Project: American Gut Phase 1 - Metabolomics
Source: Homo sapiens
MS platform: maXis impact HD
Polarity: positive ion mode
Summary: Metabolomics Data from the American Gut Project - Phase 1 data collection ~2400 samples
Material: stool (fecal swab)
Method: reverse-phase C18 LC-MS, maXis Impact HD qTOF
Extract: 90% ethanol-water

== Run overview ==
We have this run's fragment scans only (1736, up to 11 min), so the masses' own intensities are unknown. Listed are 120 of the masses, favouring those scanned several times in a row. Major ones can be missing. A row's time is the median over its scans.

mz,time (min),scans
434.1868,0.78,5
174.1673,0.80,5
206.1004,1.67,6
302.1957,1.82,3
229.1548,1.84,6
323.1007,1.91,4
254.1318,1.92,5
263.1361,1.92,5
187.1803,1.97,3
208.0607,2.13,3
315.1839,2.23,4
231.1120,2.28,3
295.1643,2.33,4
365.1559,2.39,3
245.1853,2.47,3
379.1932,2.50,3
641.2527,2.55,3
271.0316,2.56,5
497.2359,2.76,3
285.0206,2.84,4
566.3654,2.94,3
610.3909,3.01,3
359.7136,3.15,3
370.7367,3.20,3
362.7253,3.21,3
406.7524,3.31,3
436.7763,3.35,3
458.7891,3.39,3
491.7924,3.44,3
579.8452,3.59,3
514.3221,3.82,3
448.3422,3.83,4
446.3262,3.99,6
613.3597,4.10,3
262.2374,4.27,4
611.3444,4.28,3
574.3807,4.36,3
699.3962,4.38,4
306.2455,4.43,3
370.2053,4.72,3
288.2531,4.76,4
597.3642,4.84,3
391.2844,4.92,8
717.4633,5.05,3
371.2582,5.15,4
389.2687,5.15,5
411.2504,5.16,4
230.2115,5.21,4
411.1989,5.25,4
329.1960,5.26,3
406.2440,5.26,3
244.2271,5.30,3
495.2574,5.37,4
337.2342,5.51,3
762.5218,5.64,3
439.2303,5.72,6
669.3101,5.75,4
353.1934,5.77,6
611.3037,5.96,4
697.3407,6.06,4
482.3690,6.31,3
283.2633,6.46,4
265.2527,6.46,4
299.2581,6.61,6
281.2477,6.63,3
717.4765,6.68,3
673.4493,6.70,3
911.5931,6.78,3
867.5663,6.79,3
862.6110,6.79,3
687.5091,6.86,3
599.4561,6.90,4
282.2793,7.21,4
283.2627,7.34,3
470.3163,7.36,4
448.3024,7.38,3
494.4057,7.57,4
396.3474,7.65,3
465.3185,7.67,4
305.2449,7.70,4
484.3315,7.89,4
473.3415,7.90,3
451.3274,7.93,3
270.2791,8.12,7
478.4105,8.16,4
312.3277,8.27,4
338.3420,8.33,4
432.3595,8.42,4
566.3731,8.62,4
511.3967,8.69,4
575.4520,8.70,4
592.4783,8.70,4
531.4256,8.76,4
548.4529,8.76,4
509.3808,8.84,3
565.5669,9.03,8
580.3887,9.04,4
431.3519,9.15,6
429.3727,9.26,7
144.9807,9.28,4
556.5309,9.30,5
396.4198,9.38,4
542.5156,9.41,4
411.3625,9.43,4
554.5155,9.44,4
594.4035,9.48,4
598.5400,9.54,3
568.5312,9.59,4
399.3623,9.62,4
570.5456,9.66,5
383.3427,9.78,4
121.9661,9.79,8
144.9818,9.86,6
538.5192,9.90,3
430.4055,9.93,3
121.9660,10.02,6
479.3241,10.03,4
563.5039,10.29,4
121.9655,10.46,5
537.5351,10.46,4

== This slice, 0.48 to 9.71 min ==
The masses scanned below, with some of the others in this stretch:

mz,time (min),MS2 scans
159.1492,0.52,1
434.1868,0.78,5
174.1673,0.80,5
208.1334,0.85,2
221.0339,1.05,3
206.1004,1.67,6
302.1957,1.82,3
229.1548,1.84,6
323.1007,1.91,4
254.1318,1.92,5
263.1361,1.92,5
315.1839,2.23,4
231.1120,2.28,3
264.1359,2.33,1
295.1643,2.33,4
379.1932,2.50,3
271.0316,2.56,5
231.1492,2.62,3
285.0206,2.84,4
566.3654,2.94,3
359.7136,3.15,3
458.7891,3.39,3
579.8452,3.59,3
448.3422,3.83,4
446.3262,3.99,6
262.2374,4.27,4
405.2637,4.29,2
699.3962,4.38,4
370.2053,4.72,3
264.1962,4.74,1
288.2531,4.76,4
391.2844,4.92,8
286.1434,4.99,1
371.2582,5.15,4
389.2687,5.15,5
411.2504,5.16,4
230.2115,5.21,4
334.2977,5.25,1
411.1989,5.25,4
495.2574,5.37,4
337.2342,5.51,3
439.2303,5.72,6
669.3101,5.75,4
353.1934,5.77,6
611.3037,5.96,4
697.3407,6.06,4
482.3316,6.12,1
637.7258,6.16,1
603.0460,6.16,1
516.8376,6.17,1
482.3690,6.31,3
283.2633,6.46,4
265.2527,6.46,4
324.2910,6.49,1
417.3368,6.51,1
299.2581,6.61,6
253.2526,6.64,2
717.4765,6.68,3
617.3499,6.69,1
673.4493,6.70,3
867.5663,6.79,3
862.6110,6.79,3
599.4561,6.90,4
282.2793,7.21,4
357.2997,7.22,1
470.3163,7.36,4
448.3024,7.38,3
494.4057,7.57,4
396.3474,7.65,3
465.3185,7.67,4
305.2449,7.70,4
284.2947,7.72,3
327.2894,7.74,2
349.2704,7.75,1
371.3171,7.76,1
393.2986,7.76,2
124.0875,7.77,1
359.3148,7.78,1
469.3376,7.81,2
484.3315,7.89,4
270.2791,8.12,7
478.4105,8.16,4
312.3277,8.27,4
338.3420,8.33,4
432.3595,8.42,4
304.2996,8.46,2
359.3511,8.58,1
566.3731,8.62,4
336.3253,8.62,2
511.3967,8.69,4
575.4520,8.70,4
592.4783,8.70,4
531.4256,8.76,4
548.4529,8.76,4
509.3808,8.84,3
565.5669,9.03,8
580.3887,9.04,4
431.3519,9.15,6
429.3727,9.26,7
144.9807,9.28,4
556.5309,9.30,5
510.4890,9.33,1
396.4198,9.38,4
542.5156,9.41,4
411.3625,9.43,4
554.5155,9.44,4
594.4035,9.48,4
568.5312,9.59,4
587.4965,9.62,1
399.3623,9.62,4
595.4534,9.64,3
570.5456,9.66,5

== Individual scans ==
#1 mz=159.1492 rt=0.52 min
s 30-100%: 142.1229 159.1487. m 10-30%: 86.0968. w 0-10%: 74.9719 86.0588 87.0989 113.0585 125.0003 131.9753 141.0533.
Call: Ion C8H19N2O+, likely [M+H]+ of C8H18N2O; structure open.
Peak formulas, by exact mass: 159.1487 precursor | 142.1229 C8H16NO+ | 86.0968 C5H12N+
Chance of each structure for C8H18N2O [M+H]+: C3:0 Cadaverine, CCC(=O)NCCCCCN, p=0.18 | something else, p=0.82

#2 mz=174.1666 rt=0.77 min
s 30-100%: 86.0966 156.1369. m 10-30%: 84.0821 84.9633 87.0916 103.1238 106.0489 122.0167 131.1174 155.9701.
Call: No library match. No confident formula.

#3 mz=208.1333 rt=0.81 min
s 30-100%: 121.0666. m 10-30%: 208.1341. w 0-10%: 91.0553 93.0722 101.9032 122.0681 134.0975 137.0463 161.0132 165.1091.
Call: Composition C12H18NO2+; not identified further. A better scan would help confirm this. Much of the strong signal is not assigned to this ion.

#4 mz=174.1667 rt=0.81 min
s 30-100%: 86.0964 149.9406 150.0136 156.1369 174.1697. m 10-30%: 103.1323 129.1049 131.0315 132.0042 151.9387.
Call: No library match. No confident formula.

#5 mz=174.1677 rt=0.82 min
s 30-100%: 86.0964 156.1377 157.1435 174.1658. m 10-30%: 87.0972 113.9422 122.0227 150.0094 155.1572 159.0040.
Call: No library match. No confident formula.

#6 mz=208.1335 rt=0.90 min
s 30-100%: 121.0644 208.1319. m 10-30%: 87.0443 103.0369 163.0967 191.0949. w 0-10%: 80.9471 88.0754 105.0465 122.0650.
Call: Tentative composition C12H18NO2+. A better scan would help confirm this.
Peak formulas, by exact mass: 208.1319 precursor | 121.0644 C8H9O+ | 88.0754 C4H10NO+ | 87.0443 C4H7O2+

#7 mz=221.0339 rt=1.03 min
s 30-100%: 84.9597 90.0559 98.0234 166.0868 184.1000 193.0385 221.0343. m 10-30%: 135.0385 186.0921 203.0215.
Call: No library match. No confident formula. Mass differences fit CO to 193.0385. Low-mass fragments fit 98.0234 C4H4NO2+.

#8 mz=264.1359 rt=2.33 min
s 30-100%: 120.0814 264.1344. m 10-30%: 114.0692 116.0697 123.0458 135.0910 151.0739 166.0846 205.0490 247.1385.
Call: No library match. No confident formula. Low-mass fragments fit 120.0814 C8H10N+, 116.0697 C5H10NO2+.

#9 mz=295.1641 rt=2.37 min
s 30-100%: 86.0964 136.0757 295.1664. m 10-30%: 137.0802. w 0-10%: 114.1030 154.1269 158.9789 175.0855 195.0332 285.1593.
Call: Ion C15H23N2O4+, likely [M+H]+ of C15H22N2O4; structure open. Class: Carboxylic acids and derivatives.
Peak formulas, by exact mass: 295.1664 precursor | 175.0855 C10H11N2O+ | 136.0757 C8H10NO+ | 86.0964 C5H12N+
Chance of each structure for C15H22N2O4 [M+H]+: H-Tyr-Ile-OH, CCC(C)C(NC(=O)C(N)Cc1ccc(O)cc1)C(=O)O, p=0.04 | H-Tyr-Leu-OH, CC(C)CC(NC(=O)C(N)Cc1ccc(O)cc1)C(=O)O, p=0.03 | H-Leu-Tyr-OH, CC(C)CC(N)C(=O)NC(Cc1ccc(O)cc1)C(=O)O, p=0.03 | something else, p=0.90

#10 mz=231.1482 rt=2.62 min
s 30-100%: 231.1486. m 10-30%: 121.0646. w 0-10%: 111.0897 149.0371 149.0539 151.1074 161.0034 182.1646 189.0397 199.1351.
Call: Composition C14H19N2O+; not identified further. A better scan would help confirm this.

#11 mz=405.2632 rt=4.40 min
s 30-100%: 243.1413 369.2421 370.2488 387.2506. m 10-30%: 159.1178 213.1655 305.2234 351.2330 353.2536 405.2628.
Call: Composition C24H37O5+; not identified further. Class: Steroids and steroid derivatives.
Peak formulas, by exact mass: 405.2628 precursor | 387.2506 C24H35O4+ | 370.2488 C24H34O3+• | 369.2421 C24H33O3+ | 351.2330 C24H31O2+
Chance of each structure for C24H36O5 [M+H]+: 2beta,3beta-Dihydroxy-6-oxo-5alpha-chol-7-en-24-oic acid, CC(CCC(=O)O)C1CCC2C3=CC(=O)C4CC(O)C(O)CC4(C)C3CCC21C, p=0.08 | 3alpha-Hydroxy-1,7-dioxo-5beta-cholan-24-oic Acid, CC(CCC(=O)O)C1CCC2C3C(=O)CC4CC(O)CC(=O)C4(C)C3CCC12C, p=0.04 | something else, p=0.88

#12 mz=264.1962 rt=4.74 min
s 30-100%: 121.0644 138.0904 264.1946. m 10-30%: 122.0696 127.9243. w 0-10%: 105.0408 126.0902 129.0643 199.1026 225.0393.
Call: [M+H]+ of C16H25NO2; best candidate, uncertain: N-[2-(4-hydroxyphenyl)ethyl]octanamide, CCCCCCCC(=O)NCCc1ccc(O)cc1. Class: Phenols. A better scan would help confirm this.
Peak formulas, by exact mass: 264.1946 precursor | 138.0904 C8H12NO+ | 126.0902 C7H12NO+ | 121.0644 C8H9O+
Chance of each structure for C16H25NO2 [M+H]+: N-[2-(4-hydroxyphenyl)ethyl]octanamide, CCCCCCCC(=O)NCCc1ccc(O)cc1, p=0.68 | something else, p=0.32

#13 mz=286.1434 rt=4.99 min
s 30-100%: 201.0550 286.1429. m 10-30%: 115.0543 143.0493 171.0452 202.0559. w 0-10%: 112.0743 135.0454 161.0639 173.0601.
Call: Composition C17H20NO3+; not identified further. Class: Benzodioxoles.
Peak formulas, by exact mass: 286.1429 precursor | 201.0550 C12H9O3+ | 173.0601 C11H9O2+ | 143.0493 C10H7O+ | 115.0543 C9H7+

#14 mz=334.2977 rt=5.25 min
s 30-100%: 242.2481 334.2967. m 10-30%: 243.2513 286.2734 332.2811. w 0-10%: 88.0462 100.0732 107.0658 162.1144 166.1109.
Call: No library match. No confident formula.

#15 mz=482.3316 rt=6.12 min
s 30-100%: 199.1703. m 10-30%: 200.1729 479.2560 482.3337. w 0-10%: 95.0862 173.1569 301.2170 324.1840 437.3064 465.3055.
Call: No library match. No confident formula. Low-mass fragments fit 95.0862 C7H11+.

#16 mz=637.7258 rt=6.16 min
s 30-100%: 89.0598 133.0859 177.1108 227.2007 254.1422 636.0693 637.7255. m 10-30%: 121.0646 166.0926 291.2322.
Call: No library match. No confident formula. Low-mass fragments fit 133.0859 C6H13O3+, 89.0598 C4H9O2+.

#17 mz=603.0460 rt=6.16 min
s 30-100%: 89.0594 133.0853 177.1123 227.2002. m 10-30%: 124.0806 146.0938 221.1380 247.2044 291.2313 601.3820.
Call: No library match. No confident formula. Low-mass fragments fit 89.0594 C4H9O2+.

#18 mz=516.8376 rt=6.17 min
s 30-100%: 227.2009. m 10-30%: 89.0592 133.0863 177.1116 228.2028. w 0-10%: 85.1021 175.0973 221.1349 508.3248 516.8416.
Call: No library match. No confident formula. Low-mass fragments fit 133.0863 C6H13O3+, 89.0592 C4H9O2+.

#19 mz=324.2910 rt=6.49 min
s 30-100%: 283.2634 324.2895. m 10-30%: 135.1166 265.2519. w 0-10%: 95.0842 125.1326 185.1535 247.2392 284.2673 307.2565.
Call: Composition C20H38NO2+; not identified further.
Peak formulas, by exact mass: 324.2895 precursor | 283.2634 C18H35O2+ | 265.2519 C18H33O+ | 185.1535 C11H21O2+ | 135.1166 C10H15+ | 125.1326 C9H17+

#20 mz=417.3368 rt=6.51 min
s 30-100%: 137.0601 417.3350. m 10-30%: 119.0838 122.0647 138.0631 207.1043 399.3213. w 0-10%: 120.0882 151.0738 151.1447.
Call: Composition C27H45O3+; not identified further.
Peak formulas, by exact mass: 417.3350 precursor | 137.0601 C8H9O2+

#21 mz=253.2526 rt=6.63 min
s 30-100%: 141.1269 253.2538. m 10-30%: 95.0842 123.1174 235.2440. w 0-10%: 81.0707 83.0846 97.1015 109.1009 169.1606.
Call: Composition C17H33O+; not identified further.
Peak formulas, by exact mass: 253.2538 precursor | 141.1269 C9H17O+ | 123.1174 C9H15+ | 109.1009 C8H13+ | 97.1015 C7H13+ | 83.0846 C6H11+ | 81.0707 C6H9+

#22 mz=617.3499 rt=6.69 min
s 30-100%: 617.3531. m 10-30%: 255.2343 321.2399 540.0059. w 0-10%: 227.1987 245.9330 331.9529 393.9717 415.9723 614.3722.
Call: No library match. No confident formula.

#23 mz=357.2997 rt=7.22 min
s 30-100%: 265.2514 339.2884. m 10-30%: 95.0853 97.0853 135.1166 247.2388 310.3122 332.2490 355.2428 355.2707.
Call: Composition C21H41O4+; not identified further.
Peak formulas, by exact mass: 339.2884 C21H39O3+ | 265.2514 C18H33O+ | 135.1166 C10H15+ | 95.0853 C7H11+

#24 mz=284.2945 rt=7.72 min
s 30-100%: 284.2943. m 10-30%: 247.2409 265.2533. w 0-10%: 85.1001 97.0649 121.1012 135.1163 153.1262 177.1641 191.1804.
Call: Composition C18H38NO+; not identified further.

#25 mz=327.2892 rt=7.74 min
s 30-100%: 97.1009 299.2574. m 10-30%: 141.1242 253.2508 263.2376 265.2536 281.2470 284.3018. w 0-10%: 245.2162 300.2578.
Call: Ion C20H39O3+, likely [M+H]+ of C20H38O3; structure open.
Peak formulas, by exact mass: 299.2574 C18H35O3+ | 281.2470 C18H33O2+ | 263.2376 C18H31O+ | 253.2508 C17H33O+ | 97.1009 C7H13+

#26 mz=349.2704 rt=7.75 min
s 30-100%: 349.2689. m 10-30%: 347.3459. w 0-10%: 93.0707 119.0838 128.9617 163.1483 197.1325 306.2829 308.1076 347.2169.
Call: Comes out with scan 25, and the two masses fit one molecule, C20H38O3, as [M+H]+ there and [M+Na]+ here. So this ion is probably C20H38NaO3+.

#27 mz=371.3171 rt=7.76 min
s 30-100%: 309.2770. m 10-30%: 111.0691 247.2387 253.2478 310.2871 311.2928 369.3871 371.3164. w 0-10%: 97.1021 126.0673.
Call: Composition C22H43O4+; not identified further. A better scan would help confirm this.
Peak formulas, by exact mass: 371.3164 precursor | 309.2770 C20H37O2+

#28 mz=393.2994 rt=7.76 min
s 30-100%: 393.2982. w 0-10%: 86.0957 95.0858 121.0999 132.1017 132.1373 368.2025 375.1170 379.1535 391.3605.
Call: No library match. No confident formula. Low-mass fragments fit 132.1373 C7H18NO+, 95.0858 C7H11+, 86.0957 C5H12N+.

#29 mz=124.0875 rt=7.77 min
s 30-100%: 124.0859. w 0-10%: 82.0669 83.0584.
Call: Tentative composition C6H10N3+. A better scan would help confirm this.

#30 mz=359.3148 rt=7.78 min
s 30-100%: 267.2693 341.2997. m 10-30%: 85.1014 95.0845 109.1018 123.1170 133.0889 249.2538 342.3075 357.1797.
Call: Composition C21H43O4+; not identified further.

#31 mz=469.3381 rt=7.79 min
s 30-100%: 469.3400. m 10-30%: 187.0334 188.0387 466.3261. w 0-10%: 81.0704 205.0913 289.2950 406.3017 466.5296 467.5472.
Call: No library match. No confident formula. Low-mass fragments fit 81.0704 C6H9+.

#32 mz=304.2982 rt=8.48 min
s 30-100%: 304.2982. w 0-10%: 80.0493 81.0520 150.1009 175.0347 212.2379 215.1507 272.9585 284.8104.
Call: Tentative composition C21H38N+. A better scan would help confirm this.

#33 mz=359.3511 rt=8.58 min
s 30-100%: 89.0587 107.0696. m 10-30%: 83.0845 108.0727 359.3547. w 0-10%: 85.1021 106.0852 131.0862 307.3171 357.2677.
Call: Ion C22H47O3+, likely [M+H]+ of C22H46O3; structure open.
Peak formulas, by exact mass: 359.3547 precursor | 107.0696 C4H11O3+ | 83.0845 C6H11+
Chance of each structure for C22H46O3 [M+H]+: 2-(2-octadecoxyethoxy)ethanol, CCCCCCCCCCCCCCCCCCOCCOCCO, p=0.42 | 2-[2-(16-methylheptadecoxy)ethoxy]ethanol, CC(C)CCCCCCCCCCCCCCCOCCOCCO, p=0.06 | something else, p=0.52

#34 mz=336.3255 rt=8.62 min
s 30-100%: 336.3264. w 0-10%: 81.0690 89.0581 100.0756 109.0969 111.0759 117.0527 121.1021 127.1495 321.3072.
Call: Tentative composition C22H42NO+. A better scan would help confirm this.

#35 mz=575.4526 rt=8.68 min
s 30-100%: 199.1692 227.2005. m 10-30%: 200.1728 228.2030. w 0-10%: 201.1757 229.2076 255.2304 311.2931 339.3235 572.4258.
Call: Likely CCCCCCCCCCCC(=O)OCCOCCOCCOCCOCCOC(=O)CCCCCCCCC or a close isomer (C32H62O8, [M+H]+). Class: Glycerolipids.
Peak formulas, by exact mass: 311.2931 C20H39O2+ | 227.2005 C14H27O2+ | 199.1692 C12H23O2+

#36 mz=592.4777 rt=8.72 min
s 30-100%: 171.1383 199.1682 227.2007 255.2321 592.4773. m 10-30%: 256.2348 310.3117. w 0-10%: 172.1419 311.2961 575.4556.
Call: Comes out with scan 35, and the two masses fit one molecule, C32H62O8, as [M+H]+ there and [M+NH4]+ here. So this ion is probably C32H66NO8+.
Peak formulas, by exact mass: 592.4773 precursor | 255.2321 C16H31O2+ | 227.2007 C14H27O2+ | 199.1682 C12H23O2+ | 171.1383 C10H19O2+
Chance of each structure for C32H62O8 [M+NH4]+: CCCCCCCCCCCCCC(=O)OCCOCCOCCOCCOCCOC(=O)CCCCCCC (in silico), p=0.20 | CCCCCCCCCCCC(=O)OCCOCCOCCOCCOCCOC(=O)CCCCCCCCC, p=0.04 | something else, p=0.76

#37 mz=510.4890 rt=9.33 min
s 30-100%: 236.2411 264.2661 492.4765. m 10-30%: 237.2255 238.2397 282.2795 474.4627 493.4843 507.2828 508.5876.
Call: The fragments point to ceramide: Cer 18:1;O2/14:0, C32H63NO3, [M+H]+.
Peak formulas, by exact mass: 492.4765 C32H62NO2+ | 282.2795 C18H36NO+

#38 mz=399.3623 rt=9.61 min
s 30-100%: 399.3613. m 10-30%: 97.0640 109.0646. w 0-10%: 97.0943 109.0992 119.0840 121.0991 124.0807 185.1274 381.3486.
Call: Ion C28H47O+, likely [M+H]+ of C28H46O; structure open. Class: Steroids and steroid derivatives.
Peak formulas, by exact mass: 399.3613 precursor | 381.3486 C28H45+ | 109.0646 C7H9O+ | 97.0640 C6H9O+
Chance of each structure for C28H46O [M+H]+: CCC(C)CCCC(C)C1CCC2C3CCC4=CC(=O)CCC4(C)C3CCC12C, p=0.31 | campest-4-en-3-one, CC(C)C(C)CCC(C)C1CCC2C3CCC4=CC(=O)CCC4(C)C3CCC12C, p=0.17 | CC(C)CCCC(C)C1CCC2C3C(C)CC4=CC(=O)CCC4(C)C3CCC12C, p=0.06 | CCC(CCCC(C)C)C1CCC2C3CCC4=CC(=O)CCC4(C)C3CCC12C, p=0.04 | something else, p=0.42

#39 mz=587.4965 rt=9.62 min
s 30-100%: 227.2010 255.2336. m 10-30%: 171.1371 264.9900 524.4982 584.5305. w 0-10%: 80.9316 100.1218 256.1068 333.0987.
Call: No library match. No confident formula.

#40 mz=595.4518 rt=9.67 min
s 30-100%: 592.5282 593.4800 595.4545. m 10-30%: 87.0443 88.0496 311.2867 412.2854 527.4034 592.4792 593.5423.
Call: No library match. No confident formula. Low-mass fragments fit 87.0443 C4H7O2+.

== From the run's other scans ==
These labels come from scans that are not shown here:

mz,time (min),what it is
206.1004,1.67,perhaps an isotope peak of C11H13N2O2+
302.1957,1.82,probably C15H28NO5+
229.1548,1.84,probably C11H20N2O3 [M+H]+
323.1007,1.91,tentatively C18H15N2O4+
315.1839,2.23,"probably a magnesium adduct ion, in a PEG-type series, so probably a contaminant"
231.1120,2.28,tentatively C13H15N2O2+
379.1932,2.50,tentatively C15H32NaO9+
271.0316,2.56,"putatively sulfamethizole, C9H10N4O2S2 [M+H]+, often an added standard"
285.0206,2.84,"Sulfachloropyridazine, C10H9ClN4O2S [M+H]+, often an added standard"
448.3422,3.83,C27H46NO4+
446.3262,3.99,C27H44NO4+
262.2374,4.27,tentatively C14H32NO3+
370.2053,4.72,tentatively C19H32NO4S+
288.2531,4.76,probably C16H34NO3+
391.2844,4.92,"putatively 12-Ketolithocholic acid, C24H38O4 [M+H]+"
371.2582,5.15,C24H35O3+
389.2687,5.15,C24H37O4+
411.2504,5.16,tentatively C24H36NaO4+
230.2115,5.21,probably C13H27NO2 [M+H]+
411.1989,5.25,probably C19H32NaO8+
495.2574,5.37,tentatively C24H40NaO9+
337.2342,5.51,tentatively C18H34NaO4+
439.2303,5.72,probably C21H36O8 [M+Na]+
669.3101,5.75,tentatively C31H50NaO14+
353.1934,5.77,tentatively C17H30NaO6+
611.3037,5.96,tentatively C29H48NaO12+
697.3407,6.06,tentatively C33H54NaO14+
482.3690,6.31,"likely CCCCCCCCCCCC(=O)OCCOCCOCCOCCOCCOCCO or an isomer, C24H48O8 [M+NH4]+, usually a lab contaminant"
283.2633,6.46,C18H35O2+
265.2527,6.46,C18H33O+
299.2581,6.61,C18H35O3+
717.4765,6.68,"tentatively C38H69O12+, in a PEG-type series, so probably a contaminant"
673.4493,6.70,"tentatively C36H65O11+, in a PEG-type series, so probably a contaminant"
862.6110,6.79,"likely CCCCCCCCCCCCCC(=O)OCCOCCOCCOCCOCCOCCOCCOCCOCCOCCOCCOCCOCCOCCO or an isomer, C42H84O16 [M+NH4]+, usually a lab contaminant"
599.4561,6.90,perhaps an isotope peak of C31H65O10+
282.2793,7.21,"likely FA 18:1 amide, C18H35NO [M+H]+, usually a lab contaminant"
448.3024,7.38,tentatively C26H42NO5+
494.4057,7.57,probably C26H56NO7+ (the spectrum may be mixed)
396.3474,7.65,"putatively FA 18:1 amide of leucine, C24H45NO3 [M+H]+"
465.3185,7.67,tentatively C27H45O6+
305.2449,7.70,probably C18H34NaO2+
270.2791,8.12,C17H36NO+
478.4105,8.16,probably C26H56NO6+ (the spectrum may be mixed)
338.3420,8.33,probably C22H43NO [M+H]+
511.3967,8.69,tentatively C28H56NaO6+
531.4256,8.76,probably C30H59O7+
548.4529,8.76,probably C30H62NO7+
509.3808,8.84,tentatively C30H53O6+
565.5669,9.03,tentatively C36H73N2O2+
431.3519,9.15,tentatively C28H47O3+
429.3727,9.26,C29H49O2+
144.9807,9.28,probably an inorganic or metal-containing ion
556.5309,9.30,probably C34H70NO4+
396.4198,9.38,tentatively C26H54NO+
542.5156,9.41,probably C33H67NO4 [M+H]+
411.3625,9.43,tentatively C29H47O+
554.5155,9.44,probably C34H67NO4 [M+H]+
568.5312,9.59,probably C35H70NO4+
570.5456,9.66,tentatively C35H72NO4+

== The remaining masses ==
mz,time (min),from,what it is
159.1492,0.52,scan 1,probably C8H18N2O [M+H]+
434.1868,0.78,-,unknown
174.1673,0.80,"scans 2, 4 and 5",unknown
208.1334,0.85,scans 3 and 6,probably C12H18NO2+ (the spectrum may be mixed)
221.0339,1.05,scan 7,unknown
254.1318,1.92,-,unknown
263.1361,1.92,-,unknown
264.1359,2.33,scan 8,unknown
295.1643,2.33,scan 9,probably C15H22N2O4 [M+H]+
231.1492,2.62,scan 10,probably C14H19N2O+
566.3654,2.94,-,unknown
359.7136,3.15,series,"probably a PEG-type polymer or detergent, in a series with steps of C2H4O"
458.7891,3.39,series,"probably a PEG-type polymer or detergent, in a series with steps of C2H4O"
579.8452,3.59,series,"probably a PEG-type polymer or detergent, in a series with steps of C2H4O"
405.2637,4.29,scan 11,C24H37O5+
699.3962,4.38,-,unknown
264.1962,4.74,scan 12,"tentatively N-[2-(4-hydroxyphenyl)ethyl]octanamide, C16H25NO2 [M+H]+"
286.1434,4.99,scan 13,C17H20NO3+
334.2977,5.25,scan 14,unknown
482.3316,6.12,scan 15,unknown
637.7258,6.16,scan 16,unknown
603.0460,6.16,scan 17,unknown
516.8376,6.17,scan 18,unknown
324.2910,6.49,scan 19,C20H38NO2+
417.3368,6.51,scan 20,C27H45O3+
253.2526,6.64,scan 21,C17H33O+
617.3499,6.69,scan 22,unknown
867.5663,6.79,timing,"probably [M+Na]+ of the molecule that gives 862.6110 (C42H84O16), usually a lab contaminant"
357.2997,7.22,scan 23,C21H41O4+
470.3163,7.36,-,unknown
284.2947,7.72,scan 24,probably C18H38NO+
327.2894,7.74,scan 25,probably C20H38O3 [M+H]+
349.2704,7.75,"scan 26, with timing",probably [M+Na]+ of the molecule that gives 327.2894 (C20H38O3)
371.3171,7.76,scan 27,probably C22H43O4+
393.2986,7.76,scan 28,unknown
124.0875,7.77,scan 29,tentatively C6H10N3+
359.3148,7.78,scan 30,probably C21H43O4+
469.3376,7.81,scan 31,unknown
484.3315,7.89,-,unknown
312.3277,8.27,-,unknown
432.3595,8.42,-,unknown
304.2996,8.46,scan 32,tentatively C21H38N+
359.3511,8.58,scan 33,probably C22H46O3 [M+H]+
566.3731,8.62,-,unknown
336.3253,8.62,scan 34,tentatively C22H42NO+
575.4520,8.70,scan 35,"likely CCCCCCCCCCCC(=O)OCCOCCOCCOCCOCCOC(=O)CCCCCCCCC or an isomer, C32H62O8 [M+H]+, usually a lab contaminant"
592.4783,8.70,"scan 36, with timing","probably [M+NH4]+ of the molecule that gives 575.4520 (C32H62O8), usually a lab contaminant"
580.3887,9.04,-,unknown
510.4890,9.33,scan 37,"Cer 18:1;O2/14:0, C32H63NO3 [M+H]+"
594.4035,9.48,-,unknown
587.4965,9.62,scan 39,unknown
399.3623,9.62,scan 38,probably C28H46O [M+H]+
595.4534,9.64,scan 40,unknown

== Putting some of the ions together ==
- At 6.79 min, 2 masses probably come from one molecule, likely CCCCCCCCCCCCCC(=O)OCCOCCOCCOCCOCCOCCOCCOCCOCCOCCOCCOCCOCCOCCO or an isomer (C42H84O16), usually a lab contaminant: 862.6110 [M+NH4]+ and 867.5663 [M+Na]+.
- At 7.74 min, 2 masses probably come from one molecule, C20H38O3: 327.2894 [M+H]+ and 349.2704 [M+Na]+.
- At 8.70 min, 2 masses probably come from one molecule, likely CCCCCCCCCCCC(=O)OCCOCCOCCOCCOCCOC(=O)CCCCCCCCC or an isomer (C32H62O8), usually a lab contaminant: 575.4520 [M+H]+ and 592.4783 [M+NH4]+.